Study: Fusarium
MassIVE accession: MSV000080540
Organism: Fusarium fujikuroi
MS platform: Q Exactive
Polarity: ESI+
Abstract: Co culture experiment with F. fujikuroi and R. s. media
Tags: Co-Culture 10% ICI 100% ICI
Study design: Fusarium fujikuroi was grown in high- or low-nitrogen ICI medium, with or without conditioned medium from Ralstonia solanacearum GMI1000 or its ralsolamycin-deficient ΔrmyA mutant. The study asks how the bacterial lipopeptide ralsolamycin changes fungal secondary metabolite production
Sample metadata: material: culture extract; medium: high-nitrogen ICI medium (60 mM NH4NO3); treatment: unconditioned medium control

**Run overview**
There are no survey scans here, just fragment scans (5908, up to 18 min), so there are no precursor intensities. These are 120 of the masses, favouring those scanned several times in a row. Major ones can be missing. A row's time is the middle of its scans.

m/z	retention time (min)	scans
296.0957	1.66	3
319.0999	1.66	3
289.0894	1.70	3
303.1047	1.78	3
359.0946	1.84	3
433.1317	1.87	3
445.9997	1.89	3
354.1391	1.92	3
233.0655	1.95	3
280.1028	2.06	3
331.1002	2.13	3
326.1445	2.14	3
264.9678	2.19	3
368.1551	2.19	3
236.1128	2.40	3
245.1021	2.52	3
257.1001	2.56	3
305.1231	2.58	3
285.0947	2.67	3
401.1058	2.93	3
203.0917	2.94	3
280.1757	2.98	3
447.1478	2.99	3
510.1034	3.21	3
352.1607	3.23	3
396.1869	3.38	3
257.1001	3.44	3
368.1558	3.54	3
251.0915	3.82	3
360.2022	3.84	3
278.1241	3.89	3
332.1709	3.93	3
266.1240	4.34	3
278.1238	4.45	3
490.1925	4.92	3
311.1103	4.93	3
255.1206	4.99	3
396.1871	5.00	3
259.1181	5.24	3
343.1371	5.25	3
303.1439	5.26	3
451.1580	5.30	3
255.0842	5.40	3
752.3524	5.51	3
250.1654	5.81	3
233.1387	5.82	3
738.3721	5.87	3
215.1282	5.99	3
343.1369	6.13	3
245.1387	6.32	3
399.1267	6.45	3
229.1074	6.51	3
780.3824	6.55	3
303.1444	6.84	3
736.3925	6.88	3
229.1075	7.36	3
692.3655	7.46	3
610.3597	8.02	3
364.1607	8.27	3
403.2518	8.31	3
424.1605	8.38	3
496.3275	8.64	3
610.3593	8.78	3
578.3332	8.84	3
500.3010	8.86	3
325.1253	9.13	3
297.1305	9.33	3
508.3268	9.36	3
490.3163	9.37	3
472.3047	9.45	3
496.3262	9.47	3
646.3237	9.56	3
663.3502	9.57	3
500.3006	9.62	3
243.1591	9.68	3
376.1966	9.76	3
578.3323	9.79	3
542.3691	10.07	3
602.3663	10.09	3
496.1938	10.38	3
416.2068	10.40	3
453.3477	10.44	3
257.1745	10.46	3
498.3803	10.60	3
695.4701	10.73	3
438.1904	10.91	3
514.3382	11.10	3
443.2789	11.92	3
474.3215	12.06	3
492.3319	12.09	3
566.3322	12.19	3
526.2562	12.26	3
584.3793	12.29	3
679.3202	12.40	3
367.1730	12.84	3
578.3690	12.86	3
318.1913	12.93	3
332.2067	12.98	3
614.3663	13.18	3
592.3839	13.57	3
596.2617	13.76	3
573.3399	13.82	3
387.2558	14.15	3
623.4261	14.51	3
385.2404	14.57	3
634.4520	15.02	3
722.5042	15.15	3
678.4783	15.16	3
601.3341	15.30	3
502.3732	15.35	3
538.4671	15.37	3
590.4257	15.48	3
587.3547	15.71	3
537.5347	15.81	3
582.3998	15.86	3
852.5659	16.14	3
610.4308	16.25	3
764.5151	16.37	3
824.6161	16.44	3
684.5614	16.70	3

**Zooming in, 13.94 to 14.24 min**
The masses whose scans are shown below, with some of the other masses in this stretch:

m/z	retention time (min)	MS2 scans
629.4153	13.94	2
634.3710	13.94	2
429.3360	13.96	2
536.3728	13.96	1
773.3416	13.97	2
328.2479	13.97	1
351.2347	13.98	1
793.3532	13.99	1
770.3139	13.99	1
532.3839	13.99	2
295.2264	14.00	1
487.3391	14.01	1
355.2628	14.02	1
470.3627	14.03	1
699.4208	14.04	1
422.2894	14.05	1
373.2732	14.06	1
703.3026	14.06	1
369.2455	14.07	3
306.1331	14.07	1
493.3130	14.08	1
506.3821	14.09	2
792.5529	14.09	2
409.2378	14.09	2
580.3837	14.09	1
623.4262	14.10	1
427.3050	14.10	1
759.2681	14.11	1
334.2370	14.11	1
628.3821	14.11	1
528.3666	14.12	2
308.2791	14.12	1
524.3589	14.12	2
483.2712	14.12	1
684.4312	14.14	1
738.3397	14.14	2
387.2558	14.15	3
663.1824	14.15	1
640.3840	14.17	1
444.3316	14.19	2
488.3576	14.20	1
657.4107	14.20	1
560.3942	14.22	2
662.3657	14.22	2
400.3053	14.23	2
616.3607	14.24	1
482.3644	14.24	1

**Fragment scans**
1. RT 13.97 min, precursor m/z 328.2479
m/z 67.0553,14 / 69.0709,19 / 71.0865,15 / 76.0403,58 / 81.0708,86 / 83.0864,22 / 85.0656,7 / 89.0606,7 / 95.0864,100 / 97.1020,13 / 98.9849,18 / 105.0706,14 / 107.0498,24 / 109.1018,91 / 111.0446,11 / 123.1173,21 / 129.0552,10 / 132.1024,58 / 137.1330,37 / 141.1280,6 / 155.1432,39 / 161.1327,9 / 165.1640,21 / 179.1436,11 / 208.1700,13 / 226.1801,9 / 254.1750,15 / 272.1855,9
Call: Ion C18H34NO4+, likely [M+H]+ of C18H33NO4; structure open. Class: Carboxylic acids and derivatives.

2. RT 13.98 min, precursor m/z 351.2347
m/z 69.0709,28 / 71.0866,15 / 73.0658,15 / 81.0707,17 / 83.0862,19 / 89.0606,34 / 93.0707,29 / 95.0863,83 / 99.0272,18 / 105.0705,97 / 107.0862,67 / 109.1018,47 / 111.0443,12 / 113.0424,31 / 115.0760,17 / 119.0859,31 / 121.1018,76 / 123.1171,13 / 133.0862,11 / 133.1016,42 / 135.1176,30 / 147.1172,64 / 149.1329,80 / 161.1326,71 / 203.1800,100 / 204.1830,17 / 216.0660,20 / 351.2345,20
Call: Fragments with one fitting formula: 161.1326 C12H17+, 149.1329 C11H17+, 121.1018 C9H13+, 105.0705 C8H9+, 95.0863 C7H11+.

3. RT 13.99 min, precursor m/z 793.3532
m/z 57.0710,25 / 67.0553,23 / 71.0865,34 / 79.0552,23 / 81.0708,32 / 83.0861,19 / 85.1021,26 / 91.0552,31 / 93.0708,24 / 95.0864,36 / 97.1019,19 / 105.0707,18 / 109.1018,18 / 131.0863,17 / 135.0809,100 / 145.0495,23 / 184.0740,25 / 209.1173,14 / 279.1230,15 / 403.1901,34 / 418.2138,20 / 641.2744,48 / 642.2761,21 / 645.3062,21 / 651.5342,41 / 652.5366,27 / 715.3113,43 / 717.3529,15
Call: Mass differences fit C6H6 to 715.3113. Fragments with one fitting formula: 95.0864 C7H11+, 91.0552 C7H7+, 85.1021 C6H13+, 81.0708 C6H9+, 71.0865 C5H11+. Possible markers: 91.0552 (benzyl or tropylium).

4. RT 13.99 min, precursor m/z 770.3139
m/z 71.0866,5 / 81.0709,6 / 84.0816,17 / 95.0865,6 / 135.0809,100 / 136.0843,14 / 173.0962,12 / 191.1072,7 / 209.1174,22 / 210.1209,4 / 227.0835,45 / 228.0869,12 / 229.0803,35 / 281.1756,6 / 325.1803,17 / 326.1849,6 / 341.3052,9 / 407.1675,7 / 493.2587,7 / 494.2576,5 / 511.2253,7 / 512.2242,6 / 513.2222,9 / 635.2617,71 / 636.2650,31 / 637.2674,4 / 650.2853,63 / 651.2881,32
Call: Fragments with one fitting formula: 95.0865 C7H11+, 84.0816 C5H10N+, 81.0709 C6H9+, 71.0866 C5H11+. Possible markers: 84.0816 (lysine or pipecolate immonium).

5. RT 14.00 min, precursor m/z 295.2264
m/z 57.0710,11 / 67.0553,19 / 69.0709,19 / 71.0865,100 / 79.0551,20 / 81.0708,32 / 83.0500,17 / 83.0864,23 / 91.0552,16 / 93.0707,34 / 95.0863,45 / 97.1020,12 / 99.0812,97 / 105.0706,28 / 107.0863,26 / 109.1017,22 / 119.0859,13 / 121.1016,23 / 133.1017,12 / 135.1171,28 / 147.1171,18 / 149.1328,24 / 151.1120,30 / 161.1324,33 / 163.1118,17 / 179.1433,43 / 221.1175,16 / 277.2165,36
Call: [M+H]+ of FA 18:3;O, C18H30O3; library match, given at the level the spectrum supports. Belongs to fatty acid.

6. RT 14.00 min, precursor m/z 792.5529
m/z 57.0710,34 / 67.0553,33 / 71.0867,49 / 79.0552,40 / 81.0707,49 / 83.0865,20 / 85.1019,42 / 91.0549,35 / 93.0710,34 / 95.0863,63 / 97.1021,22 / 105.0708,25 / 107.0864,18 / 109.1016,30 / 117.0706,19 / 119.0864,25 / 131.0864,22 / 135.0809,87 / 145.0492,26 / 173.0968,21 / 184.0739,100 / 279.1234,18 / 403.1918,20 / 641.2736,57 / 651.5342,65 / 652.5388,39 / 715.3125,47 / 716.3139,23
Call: The ion is C45H79NO8P+. Class: Glycerophospholipids.

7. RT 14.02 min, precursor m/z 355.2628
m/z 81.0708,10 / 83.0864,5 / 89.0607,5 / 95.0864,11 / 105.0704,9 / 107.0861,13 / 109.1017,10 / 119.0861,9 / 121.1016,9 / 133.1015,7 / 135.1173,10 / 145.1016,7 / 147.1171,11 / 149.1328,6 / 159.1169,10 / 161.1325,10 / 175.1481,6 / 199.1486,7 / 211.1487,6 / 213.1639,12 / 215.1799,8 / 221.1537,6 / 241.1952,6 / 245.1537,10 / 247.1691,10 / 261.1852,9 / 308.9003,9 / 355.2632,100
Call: The ion is C24H35O2+. Class: Steroids and steroid derivatives. Possibly formed in the source.

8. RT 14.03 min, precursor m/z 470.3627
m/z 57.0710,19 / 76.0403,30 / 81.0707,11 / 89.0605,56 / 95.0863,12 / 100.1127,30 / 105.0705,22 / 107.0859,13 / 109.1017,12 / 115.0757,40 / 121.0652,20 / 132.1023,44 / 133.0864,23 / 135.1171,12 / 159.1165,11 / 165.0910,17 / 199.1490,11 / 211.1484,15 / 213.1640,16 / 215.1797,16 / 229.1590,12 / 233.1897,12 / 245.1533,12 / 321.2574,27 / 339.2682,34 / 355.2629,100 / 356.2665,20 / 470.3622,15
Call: Ion C30H48NO3+, likely [M+H-2H2O]+ of C30H51NO5; structure open. Class: Steroids and steroid derivatives.

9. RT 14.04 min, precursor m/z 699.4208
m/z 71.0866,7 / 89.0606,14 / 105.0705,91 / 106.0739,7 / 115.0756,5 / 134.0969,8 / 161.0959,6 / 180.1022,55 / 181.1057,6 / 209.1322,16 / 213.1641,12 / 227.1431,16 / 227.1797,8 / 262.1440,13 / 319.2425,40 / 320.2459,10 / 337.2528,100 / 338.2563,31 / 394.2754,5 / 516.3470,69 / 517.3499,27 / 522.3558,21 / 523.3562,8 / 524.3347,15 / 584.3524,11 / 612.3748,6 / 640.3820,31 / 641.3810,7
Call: Fragments with one fitting formula: 134.0969 C9H12N+, 105.0705 C8H9+, 89.0606 C4H9O2+, 71.0866 C5H11+.

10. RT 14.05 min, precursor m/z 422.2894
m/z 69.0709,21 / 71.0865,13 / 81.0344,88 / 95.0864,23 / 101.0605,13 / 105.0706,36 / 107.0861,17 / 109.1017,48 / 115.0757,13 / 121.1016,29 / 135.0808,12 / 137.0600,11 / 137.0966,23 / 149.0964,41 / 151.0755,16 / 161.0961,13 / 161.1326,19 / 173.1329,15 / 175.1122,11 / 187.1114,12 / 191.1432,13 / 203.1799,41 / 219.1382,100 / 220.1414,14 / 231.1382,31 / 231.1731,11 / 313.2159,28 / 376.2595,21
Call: Ion C24H40NO5+, likely [M+NH4]+ of C24H36O5; structure open.

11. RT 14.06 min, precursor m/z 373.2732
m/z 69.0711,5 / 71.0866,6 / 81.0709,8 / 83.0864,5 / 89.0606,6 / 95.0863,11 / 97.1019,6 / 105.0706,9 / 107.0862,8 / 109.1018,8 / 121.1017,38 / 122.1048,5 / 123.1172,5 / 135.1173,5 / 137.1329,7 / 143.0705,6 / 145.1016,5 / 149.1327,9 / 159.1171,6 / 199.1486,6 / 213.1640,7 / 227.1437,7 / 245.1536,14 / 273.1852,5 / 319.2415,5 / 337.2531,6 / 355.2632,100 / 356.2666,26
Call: Assigned ions: 355.2632 C24H35O2+, 245.1536 C16H21O2+, 121.1017 C9H13+. The ion is C24H37O3+. Class: Steroids and steroid derivatives.

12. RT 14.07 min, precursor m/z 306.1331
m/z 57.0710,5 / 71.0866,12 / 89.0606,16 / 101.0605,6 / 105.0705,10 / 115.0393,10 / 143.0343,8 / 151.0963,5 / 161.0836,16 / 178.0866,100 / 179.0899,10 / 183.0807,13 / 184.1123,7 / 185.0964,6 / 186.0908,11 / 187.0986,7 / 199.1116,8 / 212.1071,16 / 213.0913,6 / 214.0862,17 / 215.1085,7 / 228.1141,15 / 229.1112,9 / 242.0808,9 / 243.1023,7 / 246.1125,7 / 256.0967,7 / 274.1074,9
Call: Fragment formulas: 214.0862 C13H12NO2+, 212.1071 C14H14NO+, 183.0807 C13H11O+, 178.0866 C10H12NO2+, 89.0606 C4H9O2+, 71.0866 C5H11+. Ion C16H20NO5+, likely [M+H]+ of C16H19NO5; structure open.

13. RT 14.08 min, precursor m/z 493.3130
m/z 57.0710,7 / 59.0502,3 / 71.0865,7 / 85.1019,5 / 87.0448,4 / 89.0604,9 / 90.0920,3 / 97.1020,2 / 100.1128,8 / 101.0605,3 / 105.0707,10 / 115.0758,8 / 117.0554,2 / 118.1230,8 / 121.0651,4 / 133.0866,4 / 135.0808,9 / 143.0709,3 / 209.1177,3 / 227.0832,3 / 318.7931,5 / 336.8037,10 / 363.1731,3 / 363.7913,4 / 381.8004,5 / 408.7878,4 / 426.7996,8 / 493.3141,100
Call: Ion C26H46NaO7+, likely [M+Na]+ of C26H46O7; structure open. Another ion of the same compound would help confirm this.

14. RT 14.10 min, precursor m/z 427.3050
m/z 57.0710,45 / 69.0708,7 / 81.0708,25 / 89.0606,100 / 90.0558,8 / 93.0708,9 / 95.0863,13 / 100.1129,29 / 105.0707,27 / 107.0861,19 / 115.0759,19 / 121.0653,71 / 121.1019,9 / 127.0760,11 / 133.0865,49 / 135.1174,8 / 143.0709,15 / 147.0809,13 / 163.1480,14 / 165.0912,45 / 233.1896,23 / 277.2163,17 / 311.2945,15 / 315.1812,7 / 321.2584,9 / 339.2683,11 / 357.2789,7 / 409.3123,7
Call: Fragment formulas: 165.0912 C10H13O2+, 121.0653 C8H9O+. Ion C24H43O6+, likely [M+H]+ of C24H42O6; structure open.
Candidates for C24H42O6 [M+H]+, with the chance of each: CC(C)(C)CC(C)(C)c1ccc(OCCOCCOCCOCCOCCO)cc1: 43%; not listed: 57%

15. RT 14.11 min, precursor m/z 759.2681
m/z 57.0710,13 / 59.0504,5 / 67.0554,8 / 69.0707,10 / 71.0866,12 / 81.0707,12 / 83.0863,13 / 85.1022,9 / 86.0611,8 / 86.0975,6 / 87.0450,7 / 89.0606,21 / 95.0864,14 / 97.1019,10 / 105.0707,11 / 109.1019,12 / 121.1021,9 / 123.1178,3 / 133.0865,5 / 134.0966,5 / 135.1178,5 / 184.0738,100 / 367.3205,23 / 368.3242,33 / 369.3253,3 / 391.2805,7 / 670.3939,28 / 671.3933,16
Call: Fragments with one fitting formula: 95.0864 C7H11+, 89.0606 C4H9O2+, 83.0863 C6H11+, 71.0866 C5H11+, 57.0710 C4H9+. Possible markers: 89.0606 (polyethylene glycol unit).

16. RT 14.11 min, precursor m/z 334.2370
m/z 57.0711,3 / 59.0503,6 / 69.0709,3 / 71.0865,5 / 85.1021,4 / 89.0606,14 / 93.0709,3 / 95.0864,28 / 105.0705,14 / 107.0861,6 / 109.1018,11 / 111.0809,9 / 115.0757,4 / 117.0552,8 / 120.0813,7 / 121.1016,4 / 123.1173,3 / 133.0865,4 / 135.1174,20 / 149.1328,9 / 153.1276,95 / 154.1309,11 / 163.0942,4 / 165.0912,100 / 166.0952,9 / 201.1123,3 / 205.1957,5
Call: Ion C20H32NO3+, likely [M+NH4]+ of C20H28O3; structure open.

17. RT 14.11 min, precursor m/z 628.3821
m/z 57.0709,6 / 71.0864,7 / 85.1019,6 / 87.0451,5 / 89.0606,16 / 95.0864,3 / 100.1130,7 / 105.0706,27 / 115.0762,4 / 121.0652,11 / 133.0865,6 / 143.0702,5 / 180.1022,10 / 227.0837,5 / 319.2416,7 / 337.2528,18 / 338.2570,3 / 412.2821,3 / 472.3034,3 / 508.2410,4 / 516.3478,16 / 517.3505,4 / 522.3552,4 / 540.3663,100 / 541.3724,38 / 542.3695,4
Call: Tentative composition C34H55NNaO8+. Another ion of the same compound would help confirm this.

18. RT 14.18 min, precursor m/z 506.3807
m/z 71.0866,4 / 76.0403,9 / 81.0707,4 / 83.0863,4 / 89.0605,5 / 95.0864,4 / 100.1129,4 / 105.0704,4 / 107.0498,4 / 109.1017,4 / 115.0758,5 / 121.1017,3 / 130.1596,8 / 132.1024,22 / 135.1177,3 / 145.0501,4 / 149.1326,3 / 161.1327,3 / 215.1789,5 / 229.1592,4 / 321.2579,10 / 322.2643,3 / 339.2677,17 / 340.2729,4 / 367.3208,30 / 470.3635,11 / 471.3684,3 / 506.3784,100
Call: Elutes with scan 8, and together they fit one molecule, C30H51NO5, as [M+H-2H2O]+ there and [M+H]+ here. From this scan alone: Mass differences fit 2 H2O to 470.3635. Fragments with one fitting formula: 130.1596 C8H20N+, 105.0704 C8H9+, 100.1129 C6H14N+, 89.0605 C4H9O2+, 76.0403 C2H6NO2+. Possible markers: 89.0605 (polyethylene glycol unit). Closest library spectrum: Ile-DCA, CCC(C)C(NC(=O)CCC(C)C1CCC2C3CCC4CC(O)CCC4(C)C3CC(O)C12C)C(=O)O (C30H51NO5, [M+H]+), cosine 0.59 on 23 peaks; too weak to name it. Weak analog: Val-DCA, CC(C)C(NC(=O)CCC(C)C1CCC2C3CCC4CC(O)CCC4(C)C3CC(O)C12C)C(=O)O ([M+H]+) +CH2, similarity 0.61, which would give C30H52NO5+.

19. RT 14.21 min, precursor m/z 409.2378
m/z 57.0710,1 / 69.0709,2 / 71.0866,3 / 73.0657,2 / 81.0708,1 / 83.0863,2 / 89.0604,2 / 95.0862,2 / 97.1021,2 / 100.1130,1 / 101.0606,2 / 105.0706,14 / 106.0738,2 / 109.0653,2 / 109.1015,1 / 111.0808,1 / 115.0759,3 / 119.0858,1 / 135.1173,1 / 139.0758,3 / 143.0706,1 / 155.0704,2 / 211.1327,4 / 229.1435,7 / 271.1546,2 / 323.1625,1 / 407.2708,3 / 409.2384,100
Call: Fragments with one fitting formula: 115.0759 C6H11O2+, 105.0706 C8H9+, 101.0606 C5H9O2+, 89.0604 C4H9O2+, 71.0866 C5H11+.

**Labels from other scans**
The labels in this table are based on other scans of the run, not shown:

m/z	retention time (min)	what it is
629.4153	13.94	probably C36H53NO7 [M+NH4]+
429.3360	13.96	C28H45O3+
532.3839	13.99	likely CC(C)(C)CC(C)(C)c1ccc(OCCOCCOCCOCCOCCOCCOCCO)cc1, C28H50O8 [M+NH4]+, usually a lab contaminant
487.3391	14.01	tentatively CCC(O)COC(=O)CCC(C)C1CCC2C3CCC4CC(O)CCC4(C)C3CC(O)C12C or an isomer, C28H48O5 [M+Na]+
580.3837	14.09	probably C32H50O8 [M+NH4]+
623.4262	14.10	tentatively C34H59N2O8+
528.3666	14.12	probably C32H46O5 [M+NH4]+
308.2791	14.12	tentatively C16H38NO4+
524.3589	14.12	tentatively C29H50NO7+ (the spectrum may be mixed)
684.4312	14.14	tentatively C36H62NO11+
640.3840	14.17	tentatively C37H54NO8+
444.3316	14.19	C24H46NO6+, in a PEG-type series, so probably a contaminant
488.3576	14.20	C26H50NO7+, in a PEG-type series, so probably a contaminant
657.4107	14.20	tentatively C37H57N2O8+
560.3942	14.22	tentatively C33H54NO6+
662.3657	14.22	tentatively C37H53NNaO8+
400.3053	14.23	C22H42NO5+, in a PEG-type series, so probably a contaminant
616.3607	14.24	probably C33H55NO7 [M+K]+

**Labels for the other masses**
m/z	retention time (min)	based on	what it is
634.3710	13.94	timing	probably [M+Na]+ of the molecule that gives 629.4153 (C36H53NO7)
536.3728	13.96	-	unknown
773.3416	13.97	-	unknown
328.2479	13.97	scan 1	probably C18H33NO4 [M+H]+
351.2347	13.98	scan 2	unknown
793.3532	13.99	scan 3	unknown
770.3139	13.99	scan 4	unknown
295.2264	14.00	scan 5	putatively FA 18:3;O, C18H30O3 [M+H]+
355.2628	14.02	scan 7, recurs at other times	C24H35O2+ (perhaps background, or a peak's tail)
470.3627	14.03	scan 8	probably C30H51NO5 [M+H-2H2O]+
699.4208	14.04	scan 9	unknown
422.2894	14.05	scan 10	probably C24H36O5 [M+NH4]+
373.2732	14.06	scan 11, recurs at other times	C24H37O3+ (perhaps background, or a peak's tail)
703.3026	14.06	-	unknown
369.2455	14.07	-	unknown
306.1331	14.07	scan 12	probably C16H19NO5 [M+H]+
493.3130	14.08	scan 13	probably C26H46O7 [M+Na]+
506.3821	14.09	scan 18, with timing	probably [M+H]+ of the molecule that gives 470.3627 (C30H51NO5)
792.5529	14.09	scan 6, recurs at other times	C45H79NO8P+ (perhaps background, or a peak's tail)
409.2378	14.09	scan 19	unknown
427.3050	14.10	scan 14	probably C24H42O6 [M+H]+
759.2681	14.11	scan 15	unknown
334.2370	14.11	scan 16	probably C20H28O3 [M+NH4]+
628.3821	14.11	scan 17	tentatively C34H55NNaO8+
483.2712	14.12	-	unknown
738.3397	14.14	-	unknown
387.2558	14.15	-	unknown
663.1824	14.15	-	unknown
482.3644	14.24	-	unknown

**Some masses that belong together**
- At 13.94 min, 2 masses probably come from one molecule, C36H53NO7: 629.4153 [M+NH4]+ and 634.3710 [M+Na]+.
- At 14.03 min, 2 masses probably come from one molecule, C30H51NO5: 470.3627 [M+H-2H2O]+ and 506.3821 [M+H]+.